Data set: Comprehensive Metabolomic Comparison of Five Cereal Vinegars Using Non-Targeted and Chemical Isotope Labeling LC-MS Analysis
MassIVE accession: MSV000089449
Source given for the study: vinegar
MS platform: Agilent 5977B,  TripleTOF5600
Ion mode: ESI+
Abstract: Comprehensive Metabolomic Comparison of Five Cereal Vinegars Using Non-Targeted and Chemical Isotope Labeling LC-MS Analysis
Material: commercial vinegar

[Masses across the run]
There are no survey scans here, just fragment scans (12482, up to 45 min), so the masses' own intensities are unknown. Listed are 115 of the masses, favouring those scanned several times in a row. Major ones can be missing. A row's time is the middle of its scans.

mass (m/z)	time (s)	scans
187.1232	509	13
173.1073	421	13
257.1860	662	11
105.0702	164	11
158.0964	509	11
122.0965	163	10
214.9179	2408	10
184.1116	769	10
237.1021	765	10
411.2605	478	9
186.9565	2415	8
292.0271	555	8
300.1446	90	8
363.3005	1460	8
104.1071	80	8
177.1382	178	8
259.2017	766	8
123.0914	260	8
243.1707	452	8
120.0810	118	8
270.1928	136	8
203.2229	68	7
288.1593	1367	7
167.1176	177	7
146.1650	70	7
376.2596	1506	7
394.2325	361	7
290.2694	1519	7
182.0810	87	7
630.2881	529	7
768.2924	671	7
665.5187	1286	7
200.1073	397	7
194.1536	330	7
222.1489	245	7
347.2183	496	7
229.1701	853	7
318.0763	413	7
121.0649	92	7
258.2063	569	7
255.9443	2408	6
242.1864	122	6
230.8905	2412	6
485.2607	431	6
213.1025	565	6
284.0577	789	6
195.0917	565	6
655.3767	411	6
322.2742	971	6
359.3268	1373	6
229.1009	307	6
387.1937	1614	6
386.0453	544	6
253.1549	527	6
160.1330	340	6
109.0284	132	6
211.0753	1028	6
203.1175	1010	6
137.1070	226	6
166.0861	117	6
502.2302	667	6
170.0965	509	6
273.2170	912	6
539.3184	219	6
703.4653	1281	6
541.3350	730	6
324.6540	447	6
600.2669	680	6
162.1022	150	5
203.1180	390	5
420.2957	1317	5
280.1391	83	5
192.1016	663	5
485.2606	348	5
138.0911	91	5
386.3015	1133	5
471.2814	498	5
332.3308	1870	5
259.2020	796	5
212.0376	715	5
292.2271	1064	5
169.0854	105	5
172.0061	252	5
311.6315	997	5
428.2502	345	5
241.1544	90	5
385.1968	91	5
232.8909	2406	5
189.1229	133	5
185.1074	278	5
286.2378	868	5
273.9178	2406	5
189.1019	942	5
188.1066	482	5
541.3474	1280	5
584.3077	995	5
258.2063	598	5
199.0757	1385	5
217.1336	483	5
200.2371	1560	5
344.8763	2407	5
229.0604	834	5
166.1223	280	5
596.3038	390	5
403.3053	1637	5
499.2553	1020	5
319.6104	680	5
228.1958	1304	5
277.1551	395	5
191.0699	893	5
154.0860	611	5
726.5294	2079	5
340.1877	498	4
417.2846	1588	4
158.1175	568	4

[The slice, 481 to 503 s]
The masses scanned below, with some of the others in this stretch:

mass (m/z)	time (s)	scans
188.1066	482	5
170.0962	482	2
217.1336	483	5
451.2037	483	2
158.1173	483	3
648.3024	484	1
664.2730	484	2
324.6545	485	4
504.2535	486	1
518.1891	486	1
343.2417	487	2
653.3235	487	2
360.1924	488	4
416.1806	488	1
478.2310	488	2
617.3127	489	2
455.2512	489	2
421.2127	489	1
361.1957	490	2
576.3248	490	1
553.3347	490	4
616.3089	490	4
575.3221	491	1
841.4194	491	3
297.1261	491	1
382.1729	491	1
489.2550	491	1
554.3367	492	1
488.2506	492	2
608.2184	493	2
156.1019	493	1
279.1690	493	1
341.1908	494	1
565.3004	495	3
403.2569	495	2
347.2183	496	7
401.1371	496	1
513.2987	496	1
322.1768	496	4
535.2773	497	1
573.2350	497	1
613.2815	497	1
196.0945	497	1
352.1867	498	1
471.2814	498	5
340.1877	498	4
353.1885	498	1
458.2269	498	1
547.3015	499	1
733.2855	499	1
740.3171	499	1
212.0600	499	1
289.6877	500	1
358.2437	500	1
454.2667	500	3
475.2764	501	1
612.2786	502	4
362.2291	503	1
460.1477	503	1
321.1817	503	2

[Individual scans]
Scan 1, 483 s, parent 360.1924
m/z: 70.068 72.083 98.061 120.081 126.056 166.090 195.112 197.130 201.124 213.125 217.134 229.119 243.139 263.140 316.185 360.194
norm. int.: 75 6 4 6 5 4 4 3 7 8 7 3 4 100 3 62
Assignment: Tentatively Pro-Pro-Phe, O=C(O)C(Cc1ccccc1)NC(=O)C1CCCN1C(=O)C1CCCN1 or a related isomer (C19H25N3O4, [M+H]+). Estimated probability 0.70. Likely class: Polypeptides.
Assigned peaks:
- m/z 98.061 C5H8NO+
- m/z 120.081 C8H10N+
- m/z 126.056 C6H8NO2+
- m/z 201.124 C9H17N2O3+ (loss of C10H9NO)
- m/z 213.125 C10H17N2O3+ (loss of C9H9NO)
- m/z 217.134 C13H17N2O+ (loss of C6H9NO3)
- m/z 263.140 C14H19N2O3+ (loss of C5H7NO)
- m/z 360.194 C19H26N3O4+ (precursor)

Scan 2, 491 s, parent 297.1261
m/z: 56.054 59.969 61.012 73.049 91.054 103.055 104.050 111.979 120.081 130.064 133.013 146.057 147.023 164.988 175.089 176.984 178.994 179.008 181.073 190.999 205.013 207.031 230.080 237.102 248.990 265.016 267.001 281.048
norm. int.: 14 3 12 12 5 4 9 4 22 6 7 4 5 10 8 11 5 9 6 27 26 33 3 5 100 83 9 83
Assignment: Reads as siloxane background ion. This scan alone may not settle the call. Estimated probability 0.93.

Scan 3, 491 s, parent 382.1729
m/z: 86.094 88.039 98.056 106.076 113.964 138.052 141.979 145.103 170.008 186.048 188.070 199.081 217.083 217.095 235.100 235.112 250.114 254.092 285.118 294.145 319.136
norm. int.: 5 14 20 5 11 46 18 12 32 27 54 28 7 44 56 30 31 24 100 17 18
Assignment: Comes out with scan 1, and the two masses fit one molecule, C19H25N3O4, as [M+H]+ there and [M+Na]+ here. Going by this scan only: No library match. No formula scored well. By mass alone: 145.103 C11H13+, 88.039 C3H6NO2+.

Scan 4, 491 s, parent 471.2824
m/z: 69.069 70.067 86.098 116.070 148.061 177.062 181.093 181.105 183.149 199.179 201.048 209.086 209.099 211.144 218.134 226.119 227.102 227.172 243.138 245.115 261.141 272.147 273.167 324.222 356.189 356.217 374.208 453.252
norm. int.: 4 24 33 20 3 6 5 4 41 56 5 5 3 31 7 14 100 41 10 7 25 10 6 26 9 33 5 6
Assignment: Ion C22H39N4O7+, likely [M+H]+ of C22H38N4O7; structure open. Estimated probability 0.93.
Assigned peaks:
- m/z 69.069 C5H9+
- m/z 86.098 C5H12N+
- m/z 116.070 C5H10NO2+
- m/z 177.062 C4H9N4O4+
- m/z 181.093 C4H13N4O4+
- m/z 183.149 C10H19N2O+
- m/z 211.144 C11H19N2O2+
- m/z 226.119 C10H16N3O3+
- m/z 227.102 C10H15N2O4+
- m/z 243.138 C16H19O2+
- m/z 245.115 C10H17N2O5+
- m/z 272.147 C8H22N3O7+ (loss of C14H17N)
- m/z 324.222 C21H28N2O+•
- m/z 356.189 C21H26NO4+
- m/z 356.217 C17H30N3O5+ (loss of C5H9NO2)
- m/z 374.208 C20H28N3O4+

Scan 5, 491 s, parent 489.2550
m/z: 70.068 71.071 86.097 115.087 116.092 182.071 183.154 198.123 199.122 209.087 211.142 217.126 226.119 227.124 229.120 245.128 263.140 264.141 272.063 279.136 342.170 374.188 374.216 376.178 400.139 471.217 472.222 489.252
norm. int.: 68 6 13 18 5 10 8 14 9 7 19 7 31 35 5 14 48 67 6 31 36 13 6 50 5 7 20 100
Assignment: Ion C24H34N5O6+, likely [M+H]+ of C24H33N5O6; structure open. The selected precursor is its M+1 isotope peak. Estimated probability 0.75.

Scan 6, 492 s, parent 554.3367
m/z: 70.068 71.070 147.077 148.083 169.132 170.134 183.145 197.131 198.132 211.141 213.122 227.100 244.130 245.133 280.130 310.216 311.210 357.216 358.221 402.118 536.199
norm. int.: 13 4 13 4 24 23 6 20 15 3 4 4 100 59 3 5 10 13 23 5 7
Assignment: Ion C26H45N6O7+, likely [M+H]+ of C26H44N6O7; structure open. Estimated probability 0.88. Likely class: Polypeptides. The selected precursor is its M+1 isotope peak.

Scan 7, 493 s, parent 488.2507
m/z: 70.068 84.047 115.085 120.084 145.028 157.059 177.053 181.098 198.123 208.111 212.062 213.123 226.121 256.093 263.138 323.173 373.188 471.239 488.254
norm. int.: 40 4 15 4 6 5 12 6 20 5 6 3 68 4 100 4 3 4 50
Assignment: Ion C24H34N5O6+, likely [M+H]+ of C24H33N5O6; structure open. Estimated probability 0.97. Likely class: Polypeptides.
Assigned peaks:
- m/z 177.053 C8H7N3O2+•
- m/z 181.098 C9H13N2O2+
- m/z 256.093 C10H14N3O5+
- m/z 488.254 C24H34N5O6+ (precursor)
Candidates for C24H33N5O6 [M+H]+, with the chance of each:
- NC(=O)CCC(NC(=O)C1CCCN1)C(=O)N1CCCC1C(=O)NC(Cc1ccccc1)C(=O)O (in silico): 0.12
- none of these: 0.88

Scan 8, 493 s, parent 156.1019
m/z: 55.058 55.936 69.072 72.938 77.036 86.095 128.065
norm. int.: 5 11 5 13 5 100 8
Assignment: Composition C8H14NO2+; not identified further. This ion alone may not settle the call.

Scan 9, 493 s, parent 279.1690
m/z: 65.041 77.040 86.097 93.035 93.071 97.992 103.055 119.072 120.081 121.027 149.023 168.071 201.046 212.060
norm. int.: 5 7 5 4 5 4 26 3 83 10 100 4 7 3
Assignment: Ion C15H23N2O3+, likely [M+H]+ of C15H22N2O3; structure open. Estimated probability 0.99. Likely class: Carboxylic acids and derivatives.
Assigned peaks:
- m/z 86.097 C5H12N+ (loss of C10H11NO3)
- m/z 93.071 C7H9+ (loss of C8H14N2O3)
- m/z 103.055 C8H7+ (loss of C7H16N2O3)
- m/z 120.081 C8H10N+ (loss of C7H13NO3)
- m/z 149.023 C8H5O3+ (loss of C7H18N2)
Candidates for C15H22N2O3 [M+H]+, with the chance of each:
- H-Leu-Phe-OH, CC(C)CC(N)C(=O)NC(Cc1ccccc1)C(=O)O: 0.05
- H-Phe-Leu-OH, CC(C)CC(NC(=O)C(N)Cc1ccccc1)C(=O)O: 0.05
- none of these: 0.90

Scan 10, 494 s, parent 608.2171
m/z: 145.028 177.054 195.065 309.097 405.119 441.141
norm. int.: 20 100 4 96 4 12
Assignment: Ion C25H38NO16+, likely [M+NH4]+ of C25H34O16; structure open. Estimated probability 0.99. Likely class: Cinnamic acids and derivatives.
Assigned peaks:
- m/z 145.028 C9H5O2+
- m/z 309.097 C15H17O7+
- m/z 441.141 C20H25O11+ (loss of C5H13NO5)
Candidates for C25H34O16 [M+NH4]+, with the chance of each:
- COc1cc(C=CC(=O)OCC2OC(OC3C(O)COC(OC(CO)C(O)C(O)C=O)C3O)C(O)C2O)ccc1O: 0.05
- COc1cc(C=CC(=O)OCC2OC(OC3C(O)COC(OC4COC(O)C(O)C4O)C3O)C(O)C2O)ccc1O: 0.05
- none of these: 0.90

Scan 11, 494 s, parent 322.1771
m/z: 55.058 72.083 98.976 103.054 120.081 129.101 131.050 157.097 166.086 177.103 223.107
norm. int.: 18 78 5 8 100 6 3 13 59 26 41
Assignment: Likely Val-Gly-Phe, CC(C)C(N)C(=O)NCC(=O)NC(Cc1ccccc1)C(=O)O or a close isomer (C16H23N3O4, [M+H]+). Estimated probability 0.71. Likely class: Polypeptides.
Assigned peaks:
- m/z 103.054 C8H7+
- m/z 120.081 C8H10N+
- m/z 157.097 C7H13N2O2+ (loss of C9H11NO2)
- m/z 166.086 C9H12NO2+ (loss of C7H12N2O2)
- m/z 177.103 C10H13N2O+ (loss of C6H11NO3)
- m/z 223.107 C11H15N2O3+ (loss of C5H9NO)

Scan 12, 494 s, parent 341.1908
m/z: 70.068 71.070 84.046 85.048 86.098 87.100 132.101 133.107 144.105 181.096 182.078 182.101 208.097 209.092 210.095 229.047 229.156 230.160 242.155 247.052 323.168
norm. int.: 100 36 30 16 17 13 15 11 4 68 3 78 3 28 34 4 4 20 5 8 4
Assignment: Tentative composition C16H26N3O5+. The selected precursor is its M+1 isotope peak.

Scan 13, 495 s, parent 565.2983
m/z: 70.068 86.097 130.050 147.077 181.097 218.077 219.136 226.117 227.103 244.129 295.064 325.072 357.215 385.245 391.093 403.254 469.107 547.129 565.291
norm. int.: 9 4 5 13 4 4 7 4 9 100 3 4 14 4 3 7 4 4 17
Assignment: Ion C26H41N6O8+, likely [M+H]+ of C26H40N6O8; structure open. Estimated probability 0.72.
Assigned peaks:
- m/z 130.050 C5H8NO3+
- m/z 147.077 C5H11N2O3+
- m/z 227.103 C10H15N2O4+
- m/z 244.129 C10H18N3O4+
- m/z 357.215 C16H29N4O5+
- m/z 385.245 C18H33N4O5+ (loss of C8H8N2O3)

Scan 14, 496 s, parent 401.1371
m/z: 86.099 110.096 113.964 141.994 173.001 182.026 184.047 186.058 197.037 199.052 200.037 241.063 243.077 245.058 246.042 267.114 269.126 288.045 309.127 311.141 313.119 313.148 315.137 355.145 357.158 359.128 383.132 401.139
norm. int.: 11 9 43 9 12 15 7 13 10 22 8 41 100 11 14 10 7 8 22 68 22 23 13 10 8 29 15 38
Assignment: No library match. Formula candidates: C17H25N2O7S+, score 0.10. Mass differences fit C2H2O to 359.128, C3H2O3 to 315.137. By mass alone: 110.096 C7H12N+.

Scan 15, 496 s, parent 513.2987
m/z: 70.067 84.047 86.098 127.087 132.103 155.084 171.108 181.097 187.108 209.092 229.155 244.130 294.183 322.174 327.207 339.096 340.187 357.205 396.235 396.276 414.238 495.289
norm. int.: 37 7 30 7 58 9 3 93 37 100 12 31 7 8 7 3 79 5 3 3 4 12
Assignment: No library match. No formula scored well. Mass differences fit H2O to 495.289. By mass alone: 132.103 C6H14NO2+.

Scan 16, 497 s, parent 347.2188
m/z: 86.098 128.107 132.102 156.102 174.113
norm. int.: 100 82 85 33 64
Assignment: Composition C16H31N2O6+; not identified further. Estimated probability 1.00. Likely class: Carboxylic acids and derivatives.
Assigned peaks:
- m/z 86.098 C5H12N+
- m/z 128.107 C7H14NO+
- m/z 132.102 C6H14NO2+
- m/z 156.102 C8H14NO2+ (loss of C8H17NO4)
- m/z 174.113 C8H16NO3+ (loss of C8H15NO3)

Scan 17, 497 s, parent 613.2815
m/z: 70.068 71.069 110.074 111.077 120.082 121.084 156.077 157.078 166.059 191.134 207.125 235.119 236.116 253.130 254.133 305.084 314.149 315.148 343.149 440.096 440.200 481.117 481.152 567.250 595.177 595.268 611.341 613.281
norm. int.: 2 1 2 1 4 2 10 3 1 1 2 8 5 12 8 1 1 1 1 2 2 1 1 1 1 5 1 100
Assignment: Ion C29H38N7O8+, likely [M+H]+ of C29H37N7O8; structure open. The selected precursor is its M+1 isotope peak. Estimated probability 0.86.

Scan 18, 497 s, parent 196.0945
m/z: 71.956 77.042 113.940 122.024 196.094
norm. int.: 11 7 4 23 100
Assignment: Composition C8H15NNaO3+; not identified further. This ion alone may not settle the call.

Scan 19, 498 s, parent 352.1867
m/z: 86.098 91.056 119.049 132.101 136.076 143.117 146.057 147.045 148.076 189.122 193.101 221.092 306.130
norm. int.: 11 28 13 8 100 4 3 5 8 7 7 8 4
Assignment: Tentatively Tyr-Gly-Leu, CC(C)CC(NC(=O)CNC(=O)C(N)Cc1ccc(O)cc1)C(=O)O or a related isomer (C17H25N3O5, [M+H]+). Estimated probability 0.52.
Assigned peaks:
- m/z 91.056 C7H7+
- m/z 119.049 C8H7O+
- m/z 132.101 C6H14NO2+
- m/z 136.076 C8H10NO+
- m/z 147.045 C9H7O2+
- m/z 148.076 C9H10NO+
- m/z 193.101 C15H13+
- m/z 221.092 C11H13N2O3+ (loss of C6H13NO2)
Candidates for C17H25N3O5 [M+H]+, with the chance of each:
- Tyr-Gly-Leu, CC(C)CC(NC(=O)CNC(=O)C(N)Cc1ccc(O)cc1)C(=O)O: 0.24
- Tyr-Gly-Ile, CCC(C)C(NC(=O)CNC(=O)C(N)Cc1ccc(O)cc1)C(=O)O: 0.07
- none of these: 0.69

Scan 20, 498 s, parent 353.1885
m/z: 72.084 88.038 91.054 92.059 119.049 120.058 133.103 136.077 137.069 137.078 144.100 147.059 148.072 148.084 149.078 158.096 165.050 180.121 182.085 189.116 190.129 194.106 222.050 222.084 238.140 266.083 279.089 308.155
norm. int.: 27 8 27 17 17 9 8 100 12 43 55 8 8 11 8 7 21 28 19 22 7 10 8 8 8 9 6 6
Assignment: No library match. No formula scored well. By mass alone: 136.077 C8H10NO+, 91.054 C7H7+, 88.038 C3H6NO2+. Commonly read as 136.077 (tyrosine immonium), 91.054 (benzyl or tropylium), though other structures fit.

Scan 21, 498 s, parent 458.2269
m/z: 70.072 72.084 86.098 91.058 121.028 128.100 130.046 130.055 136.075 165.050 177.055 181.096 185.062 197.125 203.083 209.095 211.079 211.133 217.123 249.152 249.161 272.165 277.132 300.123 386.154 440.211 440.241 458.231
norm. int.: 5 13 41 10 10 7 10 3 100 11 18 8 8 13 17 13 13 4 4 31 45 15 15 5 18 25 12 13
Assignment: Tentative composition C24H32N3O6+. Estimated probability 0.57.
Assigned peaks:
- m/z 121.028 C7H5O2+
- m/z 136.075 C8H10NO+
- m/z 165.050 C4H9N2O5+
- m/z 177.055 C10H9O3+
- m/z 203.083 C11H11N2O2+
- m/z 209.095 C13H11N3+•
- m/z 211.133 C12H19O3+
- m/z 217.123 C14H17O2+
- m/z 249.152 C18H19N+•
- m/z 249.161 C14H21N2O2+
- m/z 272.165 C17H22NO2+ (loss of C7H10N2O4)
- m/z 277.132 C15H19NO4+•
- m/z 300.123 C17H18NO4+ (loss of C7H14N2O2)
- m/z 458.231 C24H32N3O6+ (precursor)
Candidates for C24H31N3O6 [M+H]+, with the chance of each:
- Tyr-Leu-Tyr, CC(C)CC(NC(=O)C(N)Cc1ccc(O)cc1)C(=O)NC(Cc1ccc(O)cc1)C(=O)O: 0.18
- Leu-Tyr-Tyr, CC(C)CC(N)C(=O)NC(Cc1ccc(O)cc1)C(=O)NC(Cc1ccc(O)cc1)C(=O)O: 0.09
- Tyr-Ile-Tyr, CCC(C)C(NC(=O)C(N)Cc1ccc(O)cc1)C(=O)NC(Cc1ccc(O)cc1)C(=O)O: 0.07
- Tyr-Tyr-Leu, CC(C)CC(NC(=O)C(Cc1ccc(O)cc1)NC(=O)C(N)Cc1ccc(O)cc1)C(=O)O: 0.05
- Ile-Tyr-Tyr, CCC(C)C(N)C(=O)NC(Cc1ccc(O)cc1)C(=O)NC(Cc1ccc(O)cc1)C(=O)O: 0.05
- none of these: 0.56

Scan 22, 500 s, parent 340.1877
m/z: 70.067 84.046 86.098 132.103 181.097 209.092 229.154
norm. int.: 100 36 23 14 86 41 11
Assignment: Composition C16H26N3O5+; not identified further.

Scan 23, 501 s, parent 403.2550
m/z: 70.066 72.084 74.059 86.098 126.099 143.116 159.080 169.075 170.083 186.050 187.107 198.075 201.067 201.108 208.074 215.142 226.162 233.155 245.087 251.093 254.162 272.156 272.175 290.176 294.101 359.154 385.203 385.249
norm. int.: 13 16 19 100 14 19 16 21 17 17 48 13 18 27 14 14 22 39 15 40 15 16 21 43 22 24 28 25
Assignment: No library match. No formula scored well. By mass alone: 74.059 C3H8NO+, 70.066 C4H8N+.

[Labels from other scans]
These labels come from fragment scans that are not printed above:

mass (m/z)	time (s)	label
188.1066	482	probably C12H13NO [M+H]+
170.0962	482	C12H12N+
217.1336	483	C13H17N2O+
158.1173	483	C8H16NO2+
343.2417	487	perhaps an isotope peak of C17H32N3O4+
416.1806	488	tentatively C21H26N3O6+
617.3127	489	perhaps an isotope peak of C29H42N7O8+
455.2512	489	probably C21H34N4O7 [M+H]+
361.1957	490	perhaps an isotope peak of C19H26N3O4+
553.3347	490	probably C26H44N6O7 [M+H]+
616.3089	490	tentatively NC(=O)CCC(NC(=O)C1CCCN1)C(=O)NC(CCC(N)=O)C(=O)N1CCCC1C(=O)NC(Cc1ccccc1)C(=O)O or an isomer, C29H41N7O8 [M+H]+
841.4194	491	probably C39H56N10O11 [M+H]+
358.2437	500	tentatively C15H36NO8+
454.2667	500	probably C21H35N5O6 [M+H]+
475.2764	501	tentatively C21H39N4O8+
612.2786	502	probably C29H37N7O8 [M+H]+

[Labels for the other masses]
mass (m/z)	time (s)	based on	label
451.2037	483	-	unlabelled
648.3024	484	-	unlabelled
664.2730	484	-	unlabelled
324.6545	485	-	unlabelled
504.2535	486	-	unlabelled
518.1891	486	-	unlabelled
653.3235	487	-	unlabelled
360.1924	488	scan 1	tentatively Pro-Pro-Phe or an isomer, C19H25N3O4 [M+H]+
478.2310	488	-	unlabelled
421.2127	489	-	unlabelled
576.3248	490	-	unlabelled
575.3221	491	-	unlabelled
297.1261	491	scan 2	probably a siloxane background ion
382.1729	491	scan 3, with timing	probably [M+Na]+ of the molecule that gives 360.1924 (tentatively Pro-Pro-Phe or an isomer)
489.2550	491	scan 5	perhaps an isotope peak of C24H34N5O6+
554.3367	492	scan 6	perhaps an isotope peak of C26H45N6O7+
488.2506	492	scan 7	probably C24H33N5O6 [M+H]+
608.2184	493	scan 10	probably C25H34O16 [M+NH4]+
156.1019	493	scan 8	probably C8H14NO2+
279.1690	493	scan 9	probably C15H22N2O3 [M+H]+
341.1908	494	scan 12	perhaps an isotope peak of C16H26N3O5+
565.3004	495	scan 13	probably C26H40N6O8 [M+H]+
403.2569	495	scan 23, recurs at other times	unlabelled (perhaps background, or a peak's tail)
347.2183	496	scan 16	C16H31N2O6+
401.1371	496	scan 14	unlabelled
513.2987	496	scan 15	unlabelled
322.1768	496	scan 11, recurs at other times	likely Val-Gly-Phe or an isomer, C16H23N3O4 [M+H]+ (perhaps background, or a peak's tail)
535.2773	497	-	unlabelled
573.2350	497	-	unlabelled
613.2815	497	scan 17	perhaps an isotope peak of C29H38N7O8+
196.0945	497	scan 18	probably C8H15NNaO3+
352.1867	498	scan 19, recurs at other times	tentatively Tyr-Gly-Leu or an isomer, C17H25N3O5 [M+H]+ (perhaps background, or a peak's tail)
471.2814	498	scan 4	probably C22H38N4O7 [M+H]+
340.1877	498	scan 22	probably C16H26N3O5+
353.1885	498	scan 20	unlabelled
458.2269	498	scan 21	tentatively C24H32N3O6+
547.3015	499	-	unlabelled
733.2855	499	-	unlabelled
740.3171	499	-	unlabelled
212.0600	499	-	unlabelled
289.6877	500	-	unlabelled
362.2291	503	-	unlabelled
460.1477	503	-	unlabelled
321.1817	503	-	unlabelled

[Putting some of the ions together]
- At 488 s, 2 masses probably come from one molecule, tentatively Pro-Pro-Phe or an isomer (C19H25N3O4): 360.1924 [M+H]+ and 382.1729 [M+Na]+.